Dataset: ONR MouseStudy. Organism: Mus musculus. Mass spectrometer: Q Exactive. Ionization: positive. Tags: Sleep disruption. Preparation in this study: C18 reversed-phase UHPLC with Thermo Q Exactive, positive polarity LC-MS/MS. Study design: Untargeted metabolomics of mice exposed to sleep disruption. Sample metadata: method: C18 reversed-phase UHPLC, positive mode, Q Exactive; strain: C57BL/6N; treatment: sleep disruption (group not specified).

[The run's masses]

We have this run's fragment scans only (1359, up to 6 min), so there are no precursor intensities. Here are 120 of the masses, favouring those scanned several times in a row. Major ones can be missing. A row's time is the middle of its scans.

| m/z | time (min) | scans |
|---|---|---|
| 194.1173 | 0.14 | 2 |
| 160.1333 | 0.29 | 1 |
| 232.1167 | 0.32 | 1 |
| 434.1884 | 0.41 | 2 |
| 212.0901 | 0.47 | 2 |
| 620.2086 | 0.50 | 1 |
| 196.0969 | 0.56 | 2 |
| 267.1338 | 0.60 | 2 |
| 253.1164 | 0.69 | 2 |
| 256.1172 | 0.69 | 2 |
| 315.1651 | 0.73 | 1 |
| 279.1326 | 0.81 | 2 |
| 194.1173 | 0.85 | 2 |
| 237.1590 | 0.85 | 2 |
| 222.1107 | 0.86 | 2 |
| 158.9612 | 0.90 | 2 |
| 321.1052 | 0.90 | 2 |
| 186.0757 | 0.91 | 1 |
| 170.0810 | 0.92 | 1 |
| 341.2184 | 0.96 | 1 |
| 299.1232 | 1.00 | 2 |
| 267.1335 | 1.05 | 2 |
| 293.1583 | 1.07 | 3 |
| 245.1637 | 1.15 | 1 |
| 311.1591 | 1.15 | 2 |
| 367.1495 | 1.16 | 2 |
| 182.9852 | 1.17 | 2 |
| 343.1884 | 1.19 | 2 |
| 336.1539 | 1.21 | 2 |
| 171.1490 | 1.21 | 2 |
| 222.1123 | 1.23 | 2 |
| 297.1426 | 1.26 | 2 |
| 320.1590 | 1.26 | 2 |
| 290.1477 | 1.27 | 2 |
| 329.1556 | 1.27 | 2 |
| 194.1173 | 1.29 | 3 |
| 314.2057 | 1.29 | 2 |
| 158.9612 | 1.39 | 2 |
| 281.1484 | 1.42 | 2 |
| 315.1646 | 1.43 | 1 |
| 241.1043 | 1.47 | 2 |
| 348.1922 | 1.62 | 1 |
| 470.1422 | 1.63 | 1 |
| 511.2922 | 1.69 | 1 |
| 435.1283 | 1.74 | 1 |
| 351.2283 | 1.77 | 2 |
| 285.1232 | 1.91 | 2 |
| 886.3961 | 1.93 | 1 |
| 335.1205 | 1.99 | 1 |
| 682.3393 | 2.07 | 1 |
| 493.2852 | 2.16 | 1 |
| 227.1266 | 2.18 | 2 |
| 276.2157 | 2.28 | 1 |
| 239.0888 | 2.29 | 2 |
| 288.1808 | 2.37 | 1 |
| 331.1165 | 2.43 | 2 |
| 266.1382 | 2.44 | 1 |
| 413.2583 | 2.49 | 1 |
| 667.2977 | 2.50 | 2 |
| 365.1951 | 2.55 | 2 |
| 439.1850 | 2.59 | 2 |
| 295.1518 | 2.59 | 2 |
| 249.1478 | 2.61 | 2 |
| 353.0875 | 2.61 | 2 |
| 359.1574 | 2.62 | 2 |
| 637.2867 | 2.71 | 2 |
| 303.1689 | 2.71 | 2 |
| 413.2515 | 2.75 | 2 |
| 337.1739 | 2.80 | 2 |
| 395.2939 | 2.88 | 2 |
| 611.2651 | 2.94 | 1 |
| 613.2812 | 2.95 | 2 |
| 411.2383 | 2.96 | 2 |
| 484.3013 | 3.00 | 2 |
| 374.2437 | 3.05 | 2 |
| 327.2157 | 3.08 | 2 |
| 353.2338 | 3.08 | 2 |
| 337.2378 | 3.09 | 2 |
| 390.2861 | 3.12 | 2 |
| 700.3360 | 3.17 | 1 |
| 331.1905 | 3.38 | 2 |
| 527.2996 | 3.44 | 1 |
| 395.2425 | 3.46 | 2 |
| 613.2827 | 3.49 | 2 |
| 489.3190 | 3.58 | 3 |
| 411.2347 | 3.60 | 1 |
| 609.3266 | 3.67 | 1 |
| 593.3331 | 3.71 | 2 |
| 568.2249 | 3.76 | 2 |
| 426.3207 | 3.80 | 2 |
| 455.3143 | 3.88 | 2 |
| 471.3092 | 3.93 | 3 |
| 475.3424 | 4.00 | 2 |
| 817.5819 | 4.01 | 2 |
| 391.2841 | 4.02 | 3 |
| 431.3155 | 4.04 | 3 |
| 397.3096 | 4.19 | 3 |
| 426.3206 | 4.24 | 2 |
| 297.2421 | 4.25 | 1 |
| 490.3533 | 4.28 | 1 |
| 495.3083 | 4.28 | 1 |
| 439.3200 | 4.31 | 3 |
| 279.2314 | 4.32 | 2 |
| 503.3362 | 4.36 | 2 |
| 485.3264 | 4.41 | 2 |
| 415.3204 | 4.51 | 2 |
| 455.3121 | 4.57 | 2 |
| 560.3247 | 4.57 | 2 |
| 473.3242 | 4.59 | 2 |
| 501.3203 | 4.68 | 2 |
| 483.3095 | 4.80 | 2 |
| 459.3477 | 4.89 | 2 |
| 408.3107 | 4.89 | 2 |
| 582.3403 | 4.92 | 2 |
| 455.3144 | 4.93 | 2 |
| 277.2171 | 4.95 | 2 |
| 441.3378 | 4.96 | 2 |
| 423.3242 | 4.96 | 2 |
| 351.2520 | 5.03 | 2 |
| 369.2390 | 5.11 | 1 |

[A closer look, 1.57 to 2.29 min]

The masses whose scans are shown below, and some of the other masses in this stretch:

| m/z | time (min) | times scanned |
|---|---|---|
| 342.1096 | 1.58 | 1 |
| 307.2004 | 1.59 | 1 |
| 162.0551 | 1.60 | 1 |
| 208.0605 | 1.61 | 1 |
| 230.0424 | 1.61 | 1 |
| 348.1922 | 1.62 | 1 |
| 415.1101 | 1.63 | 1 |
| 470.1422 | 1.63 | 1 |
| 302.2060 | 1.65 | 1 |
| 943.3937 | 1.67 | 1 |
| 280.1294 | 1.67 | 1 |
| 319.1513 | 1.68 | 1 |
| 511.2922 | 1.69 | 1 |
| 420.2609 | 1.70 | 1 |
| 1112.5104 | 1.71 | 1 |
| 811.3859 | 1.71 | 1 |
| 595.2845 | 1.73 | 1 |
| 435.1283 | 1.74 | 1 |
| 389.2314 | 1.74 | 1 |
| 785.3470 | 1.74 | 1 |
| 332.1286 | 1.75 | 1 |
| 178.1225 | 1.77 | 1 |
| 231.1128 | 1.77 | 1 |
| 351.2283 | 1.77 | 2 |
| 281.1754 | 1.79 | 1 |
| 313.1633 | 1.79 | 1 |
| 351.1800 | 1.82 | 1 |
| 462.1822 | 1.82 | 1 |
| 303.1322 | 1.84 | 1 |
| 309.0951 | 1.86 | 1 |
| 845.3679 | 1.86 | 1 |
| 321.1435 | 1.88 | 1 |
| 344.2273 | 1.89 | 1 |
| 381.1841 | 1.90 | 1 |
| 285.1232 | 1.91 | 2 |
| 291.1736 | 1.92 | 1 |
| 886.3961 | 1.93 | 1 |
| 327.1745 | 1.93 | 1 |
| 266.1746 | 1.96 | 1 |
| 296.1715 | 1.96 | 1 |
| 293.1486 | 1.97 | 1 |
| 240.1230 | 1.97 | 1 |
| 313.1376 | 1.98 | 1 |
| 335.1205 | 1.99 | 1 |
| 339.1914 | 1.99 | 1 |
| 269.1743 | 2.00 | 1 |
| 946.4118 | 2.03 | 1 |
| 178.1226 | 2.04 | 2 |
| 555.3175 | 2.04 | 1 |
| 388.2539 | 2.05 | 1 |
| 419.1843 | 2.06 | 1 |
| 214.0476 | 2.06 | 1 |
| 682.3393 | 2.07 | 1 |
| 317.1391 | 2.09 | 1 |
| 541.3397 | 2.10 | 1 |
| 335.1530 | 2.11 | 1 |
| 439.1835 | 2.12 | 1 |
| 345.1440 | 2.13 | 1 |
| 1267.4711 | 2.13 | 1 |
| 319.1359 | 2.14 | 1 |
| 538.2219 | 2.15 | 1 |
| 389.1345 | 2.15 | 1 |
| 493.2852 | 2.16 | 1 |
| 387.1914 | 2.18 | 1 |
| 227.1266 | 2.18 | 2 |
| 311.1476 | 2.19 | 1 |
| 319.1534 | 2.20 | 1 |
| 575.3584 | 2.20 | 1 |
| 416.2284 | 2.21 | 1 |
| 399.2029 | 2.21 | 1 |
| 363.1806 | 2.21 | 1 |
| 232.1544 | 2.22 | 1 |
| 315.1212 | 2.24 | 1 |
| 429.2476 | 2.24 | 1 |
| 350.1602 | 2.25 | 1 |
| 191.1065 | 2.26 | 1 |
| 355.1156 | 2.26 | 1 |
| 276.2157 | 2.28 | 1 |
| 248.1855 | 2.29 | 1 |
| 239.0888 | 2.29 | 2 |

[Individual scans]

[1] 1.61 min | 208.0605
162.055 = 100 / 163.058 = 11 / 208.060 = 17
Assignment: Ion C10H10NO4+, likely [M+H]+ of C10H9NO4; structure open.
Peak assignments:
m/z 208.060 precursor
m/z 162.055 C9H8NO2+ loss of CH2O2

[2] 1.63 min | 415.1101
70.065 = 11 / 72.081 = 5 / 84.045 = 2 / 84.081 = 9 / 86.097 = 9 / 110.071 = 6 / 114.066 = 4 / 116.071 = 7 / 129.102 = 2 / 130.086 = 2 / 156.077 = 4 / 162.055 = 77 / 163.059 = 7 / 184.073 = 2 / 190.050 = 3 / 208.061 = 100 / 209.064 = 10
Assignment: Ion formula probably C20H19N2O8+.
Peak assignments:
m/z 208.061 C10H10NO4+
m/z 162.055 C9H8NO2+
m/z 116.071 C5H10NO2+
m/z 84.081 C5H10N+
m/z 72.081 C4H10N+
m/z 70.065 C4H8N+

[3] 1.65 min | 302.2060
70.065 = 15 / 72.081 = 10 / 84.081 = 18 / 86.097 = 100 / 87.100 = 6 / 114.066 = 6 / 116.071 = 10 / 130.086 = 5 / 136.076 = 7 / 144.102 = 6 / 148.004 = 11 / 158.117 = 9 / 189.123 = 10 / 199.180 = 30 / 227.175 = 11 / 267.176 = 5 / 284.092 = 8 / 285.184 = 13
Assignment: Ion C14H28N3O4+, likely [M+H]+ of C14H27N3O4; structure open.
Peak assignments:
m/z 227.175 C12H23N2O2+ loss of C2H5NO2
m/z 199.180 C11H23N2O+
m/z 189.123 C8H17N2O3+
m/z 158.117 C8H16NO2+
m/z 144.102 C7H14NO2+
m/z 136.076 C8H10NO+
m/z 130.086 C6H12NO2+
m/z 116.071 C5H10NO2+
m/z 114.066 C4H8N3O+
m/z 86.097 C5H12N+
m/z 84.081 C5H10N+
m/z 72.081 C4H10N+
m/z 70.065 C4H8N+

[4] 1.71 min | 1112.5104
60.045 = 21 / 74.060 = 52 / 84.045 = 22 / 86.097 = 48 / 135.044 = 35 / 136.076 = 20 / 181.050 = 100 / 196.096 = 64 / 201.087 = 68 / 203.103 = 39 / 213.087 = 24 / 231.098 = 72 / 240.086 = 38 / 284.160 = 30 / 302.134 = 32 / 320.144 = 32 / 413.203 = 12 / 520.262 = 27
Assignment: Small ions: 86.097 C5H12N+, 84.045 C4H6NO+, 74.060 C3H8NO+, 60.045 C2H6NO+. Commonly read as 86.097 (leucine or isoleucine immonium), 84.045 (glutamate or glutamine fragment), though other structures fit.

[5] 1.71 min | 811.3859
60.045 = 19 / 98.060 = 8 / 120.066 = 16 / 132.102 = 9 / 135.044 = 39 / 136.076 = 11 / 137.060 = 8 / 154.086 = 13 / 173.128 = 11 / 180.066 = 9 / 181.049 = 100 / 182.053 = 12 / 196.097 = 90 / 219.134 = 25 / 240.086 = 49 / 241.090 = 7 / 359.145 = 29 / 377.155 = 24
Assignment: Small ions: 120.066 C4H10NO3+, 60.045 C2H6NO+.

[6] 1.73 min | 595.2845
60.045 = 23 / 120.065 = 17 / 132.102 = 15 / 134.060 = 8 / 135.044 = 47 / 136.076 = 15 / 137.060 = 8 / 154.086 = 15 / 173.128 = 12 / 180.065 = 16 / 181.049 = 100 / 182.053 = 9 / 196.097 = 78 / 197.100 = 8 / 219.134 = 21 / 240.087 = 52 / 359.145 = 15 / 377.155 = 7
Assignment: Small ions: 120.065 C4H10NO3+, 60.045 C2H6NO+.

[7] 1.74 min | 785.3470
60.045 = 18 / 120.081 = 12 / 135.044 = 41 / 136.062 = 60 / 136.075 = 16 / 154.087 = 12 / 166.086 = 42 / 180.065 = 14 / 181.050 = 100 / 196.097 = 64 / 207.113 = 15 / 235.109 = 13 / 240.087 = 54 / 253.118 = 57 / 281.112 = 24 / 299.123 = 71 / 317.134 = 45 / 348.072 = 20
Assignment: Small ions: 154.087 C8H12NO2+, 120.081 C8H10N+, 60.045 C2H6NO+.

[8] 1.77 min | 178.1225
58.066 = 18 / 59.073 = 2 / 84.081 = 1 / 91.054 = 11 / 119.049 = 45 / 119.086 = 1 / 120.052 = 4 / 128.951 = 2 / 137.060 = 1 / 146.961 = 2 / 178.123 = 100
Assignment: Ion formula C11H16NO+; adduct and structure open. Likely class: Benzene and substituted derivatives.
Ranked candidates for C11H16NO [M]+:
(3-formylphenyl)methyl-trimethylazanium, C[N+](C)(C)Cc1cccc(C=O)c1 34%
(2-formylphenyl)methyl-trimethylazanium, C[N+](C)(C)Cc1ccccc1C=O 27%
trimethyl(phenacyl)azanium, C[N+](C)(C)CC(=O)c1ccccc1 16%
(4-formylphenyl)methyl-trimethylazanium, C[N+](C)(C)Cc1ccc(C=O)cc1 4%
something else 19%
Peak assignments:
m/z 178.123 precursor
m/z 119.049 C8H7O+ loss of C3H9N
m/z 91.054 C7H7+ loss of C4H9NO
m/z 58.066 C3H8N+

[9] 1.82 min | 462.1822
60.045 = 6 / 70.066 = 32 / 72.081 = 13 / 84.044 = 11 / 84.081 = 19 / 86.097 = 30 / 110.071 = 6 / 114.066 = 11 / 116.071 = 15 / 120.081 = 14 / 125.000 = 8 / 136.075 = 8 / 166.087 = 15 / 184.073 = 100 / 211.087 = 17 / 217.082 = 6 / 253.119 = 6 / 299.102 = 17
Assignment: Small ions: 120.081 C8H10N+, 116.071 C5H10NO2+, 86.097 C5H12N+, 84.081 C5H10N+, 84.044 C4H6NO+, 72.081 C4H10N+, 70.066 C4H8N+, 60.045 C2H6NO+. Commonly read as 84.081 (lysine or pipecolate immonium), 70.066 (proline immonium), though other structures fit.

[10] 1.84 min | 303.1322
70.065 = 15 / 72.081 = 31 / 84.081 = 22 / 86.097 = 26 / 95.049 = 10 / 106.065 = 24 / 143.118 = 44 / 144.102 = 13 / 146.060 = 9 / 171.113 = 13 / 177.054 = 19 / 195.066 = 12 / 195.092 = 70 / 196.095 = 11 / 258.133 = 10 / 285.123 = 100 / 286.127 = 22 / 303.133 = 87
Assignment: Tentatively Aspergillspin B, OCC(O)C(O)CC(O)c1nccc2c1[nH]c1ccccc12 (C16H18N2O4, [M+H]+).
Ranked candidates for C16H18N2O4 [M+H]+:
Aspergillspin B, OCC(O)C(O)CC(O)c1nccc2c1[nH]c1ccccc12 50%
something else 50%
Peak assignments:
m/z 303.133 precursor
m/z 285.123 C16H17N2O3+ loss of H2O
m/z 195.092 C13H11N2+
m/z 195.066 C10H11O4+
m/z 177.054 C10H9O3+
m/z 171.113 C8H15N2O2+
m/z 146.060 C9H8NO+
m/z 144.102 C7H14NO2+
m/z 106.065 C7H8N+
m/z 95.049 C6H7O+
m/z 86.097 C5H12N+
m/z 84.081 C5H10N+
m/z 72.081 C4H10N+
m/z 70.065 C4H8N+

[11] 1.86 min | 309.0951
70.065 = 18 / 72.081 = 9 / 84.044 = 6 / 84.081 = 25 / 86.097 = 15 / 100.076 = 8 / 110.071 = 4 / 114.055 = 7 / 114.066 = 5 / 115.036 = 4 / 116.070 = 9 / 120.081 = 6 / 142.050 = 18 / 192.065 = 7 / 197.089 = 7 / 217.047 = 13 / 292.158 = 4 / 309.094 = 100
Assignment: Small ions: 142.050 C6H8NO3+, 120.081 C8H10N+, 116.070 C5H10NO2+, 114.055 C5H8NO2+, 86.097 C5H12N+, 84.081 C5H10N+, 84.044 C4H6NO+, 72.081 C4H10N+, 70.065 C4H8N+. Commonly read as 120.081 (phenylalanine immonium), 86.097 (leucine or isoleucine immonium), 84.081 (lysine or pipecolate immonium), though other structures fit.

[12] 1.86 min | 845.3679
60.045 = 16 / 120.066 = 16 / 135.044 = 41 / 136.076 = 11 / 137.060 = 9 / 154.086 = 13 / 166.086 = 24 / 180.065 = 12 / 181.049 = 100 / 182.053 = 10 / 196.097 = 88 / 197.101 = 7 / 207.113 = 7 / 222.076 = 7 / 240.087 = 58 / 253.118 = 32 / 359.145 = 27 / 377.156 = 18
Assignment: Small ions: 120.066 C4H10NO3+, 60.045 C2H6NO+.

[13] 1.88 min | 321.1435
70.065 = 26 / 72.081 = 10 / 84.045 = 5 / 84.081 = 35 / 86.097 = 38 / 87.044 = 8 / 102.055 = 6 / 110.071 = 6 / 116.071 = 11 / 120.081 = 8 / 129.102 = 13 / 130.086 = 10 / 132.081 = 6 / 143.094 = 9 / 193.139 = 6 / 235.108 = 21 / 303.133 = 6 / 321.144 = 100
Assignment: Ion C16H21N2O5+, likely [M+H]+ of C16H20N2O5; structure open. Likely class: Carboxylic acids and derivatives.
Peak assignments:
m/z 321.144 precursor
m/z 303.133 C16H19N2O4+ loss of H2O
m/z 235.108 C12H15N2O3+ loss of C4H6O2
m/z 132.081 C9H10N+
m/z 130.086 C6H12NO2+
m/z 129.102 C6H13N2O+
m/z 120.081 C8H10N+
m/z 116.071 C5H10NO2+
m/z 102.055 C4H8NO2+
m/z 87.044 C4H7O2+
m/z 86.097 C5H12N+
m/z 84.081 C5H10N+
m/z 84.045 C4H6NO+
m/z 72.081 C4H10N+
m/z 70.065 C4H8N+

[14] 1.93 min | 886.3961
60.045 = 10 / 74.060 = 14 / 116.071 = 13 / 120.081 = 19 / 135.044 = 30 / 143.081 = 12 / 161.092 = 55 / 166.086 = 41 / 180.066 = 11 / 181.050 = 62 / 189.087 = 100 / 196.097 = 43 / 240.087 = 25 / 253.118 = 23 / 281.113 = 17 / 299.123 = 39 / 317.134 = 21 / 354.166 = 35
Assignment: Small ions: 120.081 C8H10N+, 116.071 C5H10NO2+, 74.060 C3H8NO+, 60.045 C2H6NO+. Commonly read as 120.081 (phenylalanine immonium), though other structures fit.

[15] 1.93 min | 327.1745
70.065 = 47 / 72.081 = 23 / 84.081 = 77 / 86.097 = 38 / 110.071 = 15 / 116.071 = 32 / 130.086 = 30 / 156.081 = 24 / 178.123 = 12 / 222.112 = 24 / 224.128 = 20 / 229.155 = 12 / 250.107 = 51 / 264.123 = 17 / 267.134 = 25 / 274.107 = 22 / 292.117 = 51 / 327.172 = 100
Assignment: Small ions: 116.071 C5H10NO2+, 86.097 C5H12N+, 84.081 C5H10N+, 72.081 C4H10N+, 70.065 C4H8N+. Commonly read as 86.097 (leucine or isoleucine immonium), 84.081 (lysine or pipecolate immonium), 70.065 (proline immonium), though other structures fit.

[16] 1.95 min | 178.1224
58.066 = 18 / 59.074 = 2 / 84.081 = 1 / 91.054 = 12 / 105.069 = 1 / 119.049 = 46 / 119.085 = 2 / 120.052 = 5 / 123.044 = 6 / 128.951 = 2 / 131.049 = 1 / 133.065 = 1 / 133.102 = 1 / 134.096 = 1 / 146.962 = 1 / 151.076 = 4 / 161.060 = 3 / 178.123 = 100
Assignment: Ion formula C11H16NO+; adduct and structure open.
Ranked candidates for C11H16NO [M]+:
(3-formylphenyl)methyl-trimethylazanium, C[N+](C)(C)Cc1cccc(C=O)c1 34%
(2-formylphenyl)methyl-trimethylazanium, C[N+](C)(C)Cc1ccccc1C=O 27%
trimethyl(phenacyl)azanium, C[N+](C)(C)CC(=O)c1ccccc1 16%
(4-formylphenyl)methyl-trimethylazanium, C[N+](C)(C)Cc1ccc(C=O)cc1 4%
something else 19%
Peak assignments:
m/z 178.123 precursor
m/z 119.049 C8H7O+ loss of C3H9N
m/z 91.054 C7H7+ loss of C4H9NO
m/z 58.066 C3H8N+

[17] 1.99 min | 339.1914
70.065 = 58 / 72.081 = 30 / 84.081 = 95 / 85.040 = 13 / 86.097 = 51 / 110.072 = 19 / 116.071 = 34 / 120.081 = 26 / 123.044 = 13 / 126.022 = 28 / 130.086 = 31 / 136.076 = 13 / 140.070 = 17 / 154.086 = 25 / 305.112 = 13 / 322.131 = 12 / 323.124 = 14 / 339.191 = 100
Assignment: Small ions: 120.081 C8H10N+, 116.071 C5H10NO2+, 86.097 C5H12N+, 85.040 C3H5N2O+, 84.081 C5H10N+, 72.081 C4H10N+, 70.065 C4H8N+. Commonly read as 120.081 (phenylalanine immonium), 86.097 (leucine or isoleucine immonium), 84.081 (lysine or pipecolate immonium), though other structures fit. Tentative formulas, best first: C17H27N2O5+, score 0.32.

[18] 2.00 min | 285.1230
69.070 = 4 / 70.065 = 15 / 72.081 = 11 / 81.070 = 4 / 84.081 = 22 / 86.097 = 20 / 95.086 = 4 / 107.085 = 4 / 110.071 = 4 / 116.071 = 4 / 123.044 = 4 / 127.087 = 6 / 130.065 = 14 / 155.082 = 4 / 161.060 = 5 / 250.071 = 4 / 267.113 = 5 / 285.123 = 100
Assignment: Appears at about the same time as scan 10, and the two masses fit one molecule, C16H18N2O4, as [M+H]+ there and [M+H-H2O]+ here. So this ion is probably C16H17N2O3+.
Peak assignments:
m/z 285.123 precursor
m/z 267.113 C16H15N2O2+ loss of H2O
m/z 161.060 C10H9O2+
m/z 155.082 C7H11N2O2+
m/z 130.065 C9H8N+
m/z 127.087 C6H11N2O+
m/z 123.044 C7H7O2+
m/z 116.071 C5H10NO2+
m/z 107.085 C8H11+
m/z 95.086 C7H11+
m/z 84.081 C5H10N+
m/z 81.070 C6H9+
m/z 72.081 C4H10N+
m/z 70.065 C4H8N+
m/z 69.070 C5H9+

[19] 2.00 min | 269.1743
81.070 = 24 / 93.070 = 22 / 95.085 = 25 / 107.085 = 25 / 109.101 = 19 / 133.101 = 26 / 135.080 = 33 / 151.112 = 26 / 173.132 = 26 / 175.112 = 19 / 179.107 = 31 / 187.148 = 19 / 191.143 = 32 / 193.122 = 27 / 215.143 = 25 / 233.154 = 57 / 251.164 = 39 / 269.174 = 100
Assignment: Ion formula C15H25O4+; adduct and structure open.
Peak assignments:
m/z 269.174 precursor
m/z 251.164 C15H23O3+ loss of H2O
m/z 233.154 C15H21O2+ loss of 2 H2O
m/z 215.143 C15H19O+ loss of 3 H2O
m/z 193.122 C12H17O2+ loss of C3H8O2
m/z 191.143 C13H19O+ loss of C2H6O3
m/z 187.148 C14H19+
m/z 179.107 C11H15O2+ loss of C4H10O2
m/z 175.112 C12H15O+
m/z 173.132 C13H17+
m/z 151.112 C10H15O+
m/z 135.080 C9H11O+
m/z 109.101 C8H13+
m/z 107.085 C8H11+
m/z 95.085 C7H11+
m/z 93.070 C7H9+
m/z 81.070 C6H9+

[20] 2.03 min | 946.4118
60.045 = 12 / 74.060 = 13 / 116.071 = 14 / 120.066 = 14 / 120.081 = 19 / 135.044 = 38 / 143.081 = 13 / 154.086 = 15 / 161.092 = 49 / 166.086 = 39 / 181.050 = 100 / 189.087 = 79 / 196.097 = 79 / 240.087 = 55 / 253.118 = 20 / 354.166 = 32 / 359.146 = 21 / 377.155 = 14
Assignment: Small ions: 120.081 C8H10N+, 120.066 C4H10NO3+, 116.071 C5H10NO2+, 74.060 C3H8NO+, 60.045 C2H6NO+. Commonly read as 120.081 (phenylalanine immonium), though other structures fit.

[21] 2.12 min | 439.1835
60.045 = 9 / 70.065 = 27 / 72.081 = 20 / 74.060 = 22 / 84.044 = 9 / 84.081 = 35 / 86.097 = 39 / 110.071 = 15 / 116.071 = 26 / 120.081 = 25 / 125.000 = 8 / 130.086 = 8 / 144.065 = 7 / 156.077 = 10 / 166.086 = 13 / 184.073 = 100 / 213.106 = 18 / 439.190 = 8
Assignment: Small ions: 144.065 C6H10NO3+, 120.081 C8H10N+, 116.071 C5H10NO2+, 86.097 C5H12N+, 84.081 C5H10N+, 84.044 C4H6NO+, 74.060 C3H8NO+, 72.081 C4H10N+, 70.065 C4H8N+, 60.045 C2H6NO+. Commonly read as 120.081 (phenylalanine immonium), 84.081 (lysine or pipecolate immonium), 70.065 (proline immonium), though other structures fit.

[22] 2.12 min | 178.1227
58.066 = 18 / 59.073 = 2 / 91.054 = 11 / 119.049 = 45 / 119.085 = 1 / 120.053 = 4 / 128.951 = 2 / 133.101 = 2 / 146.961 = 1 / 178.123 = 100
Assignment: Ion formula C11H16NO+; adduct and structure open. Likely class: Benzene and substituted derivatives.
Ranked candidates for C11H16NO [M]+:
(3-formylphenyl)methyl-trimethylazanium, C[N+](C)(C)Cc1cccc(C=O)c1 34%
(2-formylphenyl)methyl-trimethylazanium, C[N+](C)(C)Cc1ccccc1C=O 27%
trimethyl(phenacyl)azanium, C[N+](C)(C)CC(=O)c1ccccc1 16%
(4-formylphenyl)methyl-trimethylazanium, C[N+](C)(C)Cc1ccc(C=O)cc1 4%
something else 19%
Peak assignments:
m/z 178.123 precursor
m/z 119.049 C8H7O+ loss of C3H9N
m/z 91.054 C7H7+ loss of C4H9NO
m/z 58.066 C3H8N+

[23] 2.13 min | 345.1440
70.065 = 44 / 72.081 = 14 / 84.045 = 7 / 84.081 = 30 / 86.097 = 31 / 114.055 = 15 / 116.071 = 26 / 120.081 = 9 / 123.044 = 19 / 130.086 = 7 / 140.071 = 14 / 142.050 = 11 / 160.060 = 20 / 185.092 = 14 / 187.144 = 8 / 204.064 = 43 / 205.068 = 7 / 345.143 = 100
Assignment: C18H21N2O5+ fits the precursor's mass; [M+H]+ of C18H20N2O5. Structure not assigned.
Peak assignments:
m/z 345.143 precursor
m/z 204.064 C11H10NO3+
m/z 185.092 C8H13N2O3+
m/z 160.060 C6H10NO4+
m/z 142.050 C6H8NO3+
m/z 140.071 C7H10NO2+
m/z 130.086 C6H12NO2+
m/z 123.044 C7H7O2+
m/z 120.081 C8H10N+
m/z 116.071 C5H10NO2+
m/z 114.055 C5H8NO2+
m/z 86.097 C5H12N+
m/z 84.081 C5H10N+
m/z 84.045 C4H6NO+
m/z 72.081 C4H10N+
m/z 70.065 C4H8N+

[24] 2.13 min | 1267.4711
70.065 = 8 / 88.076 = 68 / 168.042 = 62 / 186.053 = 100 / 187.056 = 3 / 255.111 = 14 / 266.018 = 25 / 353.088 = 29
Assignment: Small ions: 88.076 C4H10NO+, 70.065 C4H8N+.

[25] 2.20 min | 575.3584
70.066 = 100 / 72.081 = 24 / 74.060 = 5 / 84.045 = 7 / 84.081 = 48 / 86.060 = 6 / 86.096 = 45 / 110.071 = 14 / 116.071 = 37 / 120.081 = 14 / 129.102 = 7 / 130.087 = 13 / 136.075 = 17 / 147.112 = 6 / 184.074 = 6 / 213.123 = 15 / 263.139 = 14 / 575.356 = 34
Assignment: Small ions: 147.112 C6H15N2O2+, 130.087 C6H12NO2+, 120.081 C8H10N+, 116.071 C5H10NO2+, 86.096 C5H12N+, 86.060 C4H8NO+, 84.081 C5H10N+, 84.045 C4H6NO+, 72.081 C4H10N+, 70.066 C4H8N+. Commonly read as 84.081 (lysine or pipecolate immonium), 70.066 (proline immonium), though other structures fit.

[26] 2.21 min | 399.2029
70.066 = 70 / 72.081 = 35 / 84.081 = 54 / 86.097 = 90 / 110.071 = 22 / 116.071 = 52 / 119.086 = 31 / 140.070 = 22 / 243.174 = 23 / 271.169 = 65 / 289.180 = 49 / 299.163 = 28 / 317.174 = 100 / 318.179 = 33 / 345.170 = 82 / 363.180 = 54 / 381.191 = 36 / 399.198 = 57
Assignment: Neutral losses: 2 H2O to 363.180. Tentative formulas, best first: C21H27N4O4+, score 0.61. The first would be C21H26N4O4 as [M+H]+. Under C21H27N4O4+: peaks explained: 381.191 C21H25N4O3+, 363.180 C21H23N4O2+, 345.170 C21H21N4O+, 299.163 C19H23O3+, 289.180 C18H25O3+, 271.169 C18H23O2+, 243.174 C17H23O+, 119.086 C9H11+, 116.071 C5H10NO2+, 110.071 C5H8N3+, 86.097 C5H12N+, 84.081 C5H10N+, 72.081 C4H10N+, 70.066 C4H8N+.

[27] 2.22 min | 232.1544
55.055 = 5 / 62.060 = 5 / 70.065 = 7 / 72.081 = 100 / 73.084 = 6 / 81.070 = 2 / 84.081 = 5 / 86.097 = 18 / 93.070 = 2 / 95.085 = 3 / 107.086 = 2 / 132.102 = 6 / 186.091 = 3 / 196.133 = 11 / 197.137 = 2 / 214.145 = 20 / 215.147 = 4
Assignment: Ion formula C11H22NO4+; adduct and structure open.
Peak assignments:
m/z 214.145 C11H20NO3+ loss of H2O
m/z 196.133 C11H18NO2+ loss of 2 H2O
m/z 132.102 C6H14NO2+
m/z 86.097 C5H12N+
m/z 84.081 C5H10N+
m/z 72.081 C4H10N+
m/z 70.065 C4H8N+
m/z 62.060 C2H8NO+
m/z 55.055 C4H7+

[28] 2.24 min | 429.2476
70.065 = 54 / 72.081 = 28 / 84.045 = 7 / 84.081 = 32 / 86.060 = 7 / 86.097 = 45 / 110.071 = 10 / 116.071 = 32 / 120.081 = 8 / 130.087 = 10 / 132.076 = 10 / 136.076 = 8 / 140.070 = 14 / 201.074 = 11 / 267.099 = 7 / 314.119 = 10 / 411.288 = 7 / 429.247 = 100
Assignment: Small ions: 136.076 C8H10NO+, 130.087 C6H12NO2+, 120.081 C8H10N+, 116.071 C5H10NO2+, 86.097 C5H12N+, 86.060 C4H8NO+, 84.081 C5H10N+, 84.045 C4H6NO+, 72.081 C4H10N+, 70.065 C4H8N+. Commonly read as 84.081 (lysine or pipecolate immonium), 70.065 (proline immonium), though other structures fit. Tentative formulas, best first: C23H33N4O4+, score 0.08.

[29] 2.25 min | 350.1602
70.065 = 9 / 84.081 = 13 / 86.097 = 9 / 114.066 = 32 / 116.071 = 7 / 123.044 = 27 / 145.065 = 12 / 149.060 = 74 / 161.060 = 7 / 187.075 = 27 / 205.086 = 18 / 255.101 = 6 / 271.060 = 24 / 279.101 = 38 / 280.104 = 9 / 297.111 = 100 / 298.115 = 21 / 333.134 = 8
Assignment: Ion C18H24NO6+, likely [M+NH4]+ of C18H20O6; structure open.
Peak assignments:
m/z 333.134 C18H21O6+ loss of NH3
m/z 297.111 C18H17O4+ loss of 2 H2O + NH3
m/z 279.101 C18H15O3+
m/z 255.101 C16H15O3+
m/z 205.086 C12H13O3+
m/z 187.075 C12H11O2+
m/z 161.060 C10H9O2+
m/z 149.060 C9H9O2+
m/z 145.065 C10H9O+
m/z 123.044 C7H7O2+

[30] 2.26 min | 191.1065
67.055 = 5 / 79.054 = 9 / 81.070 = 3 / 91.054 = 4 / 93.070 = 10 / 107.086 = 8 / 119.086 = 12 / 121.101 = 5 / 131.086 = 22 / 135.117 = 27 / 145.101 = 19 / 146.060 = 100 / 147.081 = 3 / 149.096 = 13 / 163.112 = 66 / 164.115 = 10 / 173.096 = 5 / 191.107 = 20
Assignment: Ion formula C12H15O2+; adduct and structure open.
Ranked candidates:
Ligustilide, CCCC=C1OC(=O)C2=C1CCC=C2 as [M+H]+ 18%
2,9-dimethyldeca-2,4,6,8-tetraenedial, CC(C=O)=CC=CC=CC=C(C)C=O as [M+H]+ 4%
O=C1CC2CCC(=O)C2CC=CCCO1 as [M+H-H2O]+ 3%
something else 75%
Peak assignments:
m/z 191.107 precursor
m/z 173.096 C12H13O+ loss of H2O
m/z 163.112 C11H15O+ loss of CO
m/z 149.096 C10H13O+ loss of C2H2O
m/z 145.101 C11H13+ loss of CH2O2
m/z 135.117 C10H15+ loss of C2O2
m/z 131.086 C10H11+ loss of C2H4O2
m/z 119.086 C9H11+ loss of C3H4O2
m/z 107.086 C8H11+ loss of C4H4O2
m/z 93.070 C7H9+ loss of C5H6O2
m/z 91.054 C7H7+
m/z 79.054 C6H7+
m/z 67.055 C5H7+

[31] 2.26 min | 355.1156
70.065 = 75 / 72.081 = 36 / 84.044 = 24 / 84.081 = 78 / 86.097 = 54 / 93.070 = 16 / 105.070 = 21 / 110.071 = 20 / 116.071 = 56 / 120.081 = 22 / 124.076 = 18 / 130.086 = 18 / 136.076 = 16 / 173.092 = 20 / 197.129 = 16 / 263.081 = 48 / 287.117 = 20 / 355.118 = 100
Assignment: Appears at about the same time as scan 29, and the two masses fit one molecule, C18H20O6, as [M+NH4]+ there and [M+Na]+ here. Without that clue: Small ions: 120.081 C8H10N+, 116.071 C5H10NO2+, 105.070 C8H9+, 93.070 C7H9+, 86.097 C5H12N+, 84.081 C5H10N+, 84.044 C4H6NO+, 72.081 C4H10N+, 70.065 C4H8N+. Commonly read as 120.081 (phenylalanine immonium), 86.097 (leucine or isoleucine immonium), 84.081 (lysine or pipecolate immonium), though other structures fit.

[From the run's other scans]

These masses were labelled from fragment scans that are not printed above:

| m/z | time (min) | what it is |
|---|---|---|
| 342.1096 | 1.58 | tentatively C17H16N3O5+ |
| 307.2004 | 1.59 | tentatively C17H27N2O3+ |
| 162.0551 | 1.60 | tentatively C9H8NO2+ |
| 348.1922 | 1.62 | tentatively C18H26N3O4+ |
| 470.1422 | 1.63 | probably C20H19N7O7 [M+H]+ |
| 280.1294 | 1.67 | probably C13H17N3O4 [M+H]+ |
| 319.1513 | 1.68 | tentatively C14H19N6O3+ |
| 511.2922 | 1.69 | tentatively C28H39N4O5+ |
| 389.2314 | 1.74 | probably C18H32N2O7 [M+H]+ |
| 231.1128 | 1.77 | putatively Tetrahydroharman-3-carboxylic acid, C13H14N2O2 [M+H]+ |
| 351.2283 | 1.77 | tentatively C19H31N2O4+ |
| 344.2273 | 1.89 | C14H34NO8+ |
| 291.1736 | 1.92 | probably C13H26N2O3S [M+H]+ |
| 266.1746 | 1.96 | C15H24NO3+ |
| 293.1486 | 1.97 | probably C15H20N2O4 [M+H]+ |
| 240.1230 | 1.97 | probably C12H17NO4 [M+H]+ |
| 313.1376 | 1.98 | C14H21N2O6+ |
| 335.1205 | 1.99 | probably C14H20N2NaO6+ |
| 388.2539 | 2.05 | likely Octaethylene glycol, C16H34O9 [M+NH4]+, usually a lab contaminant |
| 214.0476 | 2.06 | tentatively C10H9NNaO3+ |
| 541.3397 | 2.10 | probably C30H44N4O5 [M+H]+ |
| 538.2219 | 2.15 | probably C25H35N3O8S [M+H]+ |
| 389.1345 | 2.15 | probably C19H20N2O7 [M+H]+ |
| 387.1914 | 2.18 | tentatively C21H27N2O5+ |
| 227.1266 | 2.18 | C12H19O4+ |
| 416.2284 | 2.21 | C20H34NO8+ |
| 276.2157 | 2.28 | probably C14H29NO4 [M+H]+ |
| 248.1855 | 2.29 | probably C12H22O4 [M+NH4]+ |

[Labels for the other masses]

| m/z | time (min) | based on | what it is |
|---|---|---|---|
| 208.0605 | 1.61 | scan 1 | probably C10H9NO4 [M+H]+ |
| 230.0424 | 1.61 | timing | probably [M+Na]+ of the molecule that gives 208.0605 (C10H9NO4) |
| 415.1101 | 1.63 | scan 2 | tentatively C20H19N2O8+ |
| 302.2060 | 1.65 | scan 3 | probably C14H27N3O4 [M+H]+ |
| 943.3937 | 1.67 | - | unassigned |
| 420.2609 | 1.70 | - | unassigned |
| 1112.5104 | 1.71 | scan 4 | unassigned |
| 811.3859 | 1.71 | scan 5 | unassigned |
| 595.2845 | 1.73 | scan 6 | unassigned |
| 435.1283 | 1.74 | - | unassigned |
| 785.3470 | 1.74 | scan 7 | unassigned |
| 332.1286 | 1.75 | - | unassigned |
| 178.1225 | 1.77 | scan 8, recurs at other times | C11H16NO+ (perhaps background, or a peak's tail) |
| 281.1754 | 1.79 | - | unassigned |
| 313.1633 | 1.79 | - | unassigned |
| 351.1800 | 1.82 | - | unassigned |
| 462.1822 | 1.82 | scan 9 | unassigned |
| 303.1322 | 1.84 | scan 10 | tentatively Aspergillspin B, C16H18N2O4 [M+H]+ |
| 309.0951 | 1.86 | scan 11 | unassigned |
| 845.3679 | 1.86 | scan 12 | unassigned |
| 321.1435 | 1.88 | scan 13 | probably C16H20N2O5 [M+H]+ |
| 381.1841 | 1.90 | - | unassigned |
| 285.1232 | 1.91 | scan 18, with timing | probably [M+H-H2O]+ of the molecule that gives 303.1322 (tentatively Aspergillspin B) |
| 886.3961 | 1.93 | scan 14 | unassigned |
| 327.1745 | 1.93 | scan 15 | unassigned |
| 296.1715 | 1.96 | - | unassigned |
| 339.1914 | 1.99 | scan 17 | unassigned |
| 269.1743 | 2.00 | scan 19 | C15H25O4+ |
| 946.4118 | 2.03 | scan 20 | unassigned |
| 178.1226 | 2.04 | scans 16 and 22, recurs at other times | C11H16NO+ (perhaps background, or a peak's tail) |
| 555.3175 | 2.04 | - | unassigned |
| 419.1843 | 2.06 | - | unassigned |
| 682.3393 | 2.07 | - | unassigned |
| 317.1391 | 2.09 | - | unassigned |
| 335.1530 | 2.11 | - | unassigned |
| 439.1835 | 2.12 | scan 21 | unassigned |
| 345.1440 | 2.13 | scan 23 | probably C18H20N2O5 [M+H]+ |
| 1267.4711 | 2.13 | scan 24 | unassigned |
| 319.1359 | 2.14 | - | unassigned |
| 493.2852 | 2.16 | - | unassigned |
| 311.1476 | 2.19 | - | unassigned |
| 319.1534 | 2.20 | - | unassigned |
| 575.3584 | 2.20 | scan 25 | unassigned |
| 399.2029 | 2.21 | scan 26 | unassigned |
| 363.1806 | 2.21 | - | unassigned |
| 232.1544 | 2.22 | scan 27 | C11H22NO4+ |
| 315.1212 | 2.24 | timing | probably [M+H-H2O]+ of the molecule that gives 350.1602 (C18H20O6) |
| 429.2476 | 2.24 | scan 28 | unassigned |
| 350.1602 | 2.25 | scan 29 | probably C18H20O6 [M+NH4]+ |
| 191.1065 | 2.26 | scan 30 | C12H15O2+ |
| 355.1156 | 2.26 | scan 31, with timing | probably [M+Na]+ of the molecule that gives 350.1602 (C18H20O6) |
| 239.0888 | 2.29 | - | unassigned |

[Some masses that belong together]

- At 1.61 min, 2 masses probably come from one molecule, C10H9NO4: 208.0605 [M+H]+ and 230.0424 [M+Na]+.
- At 1.84 min, 2 masses probably come from one molecule, tentatively Aspergillspin B (C16H18N2O4): 303.1322 [M+H]+ and 285.1232 [M+H-H2O]+.
- At 2.25 min, 3 masses probably come from one molecule, C18H20O6: 350.1602 [M+NH4]+, 355.1156 [M+Na]+ and 315.1212 [M+H-H2O]+.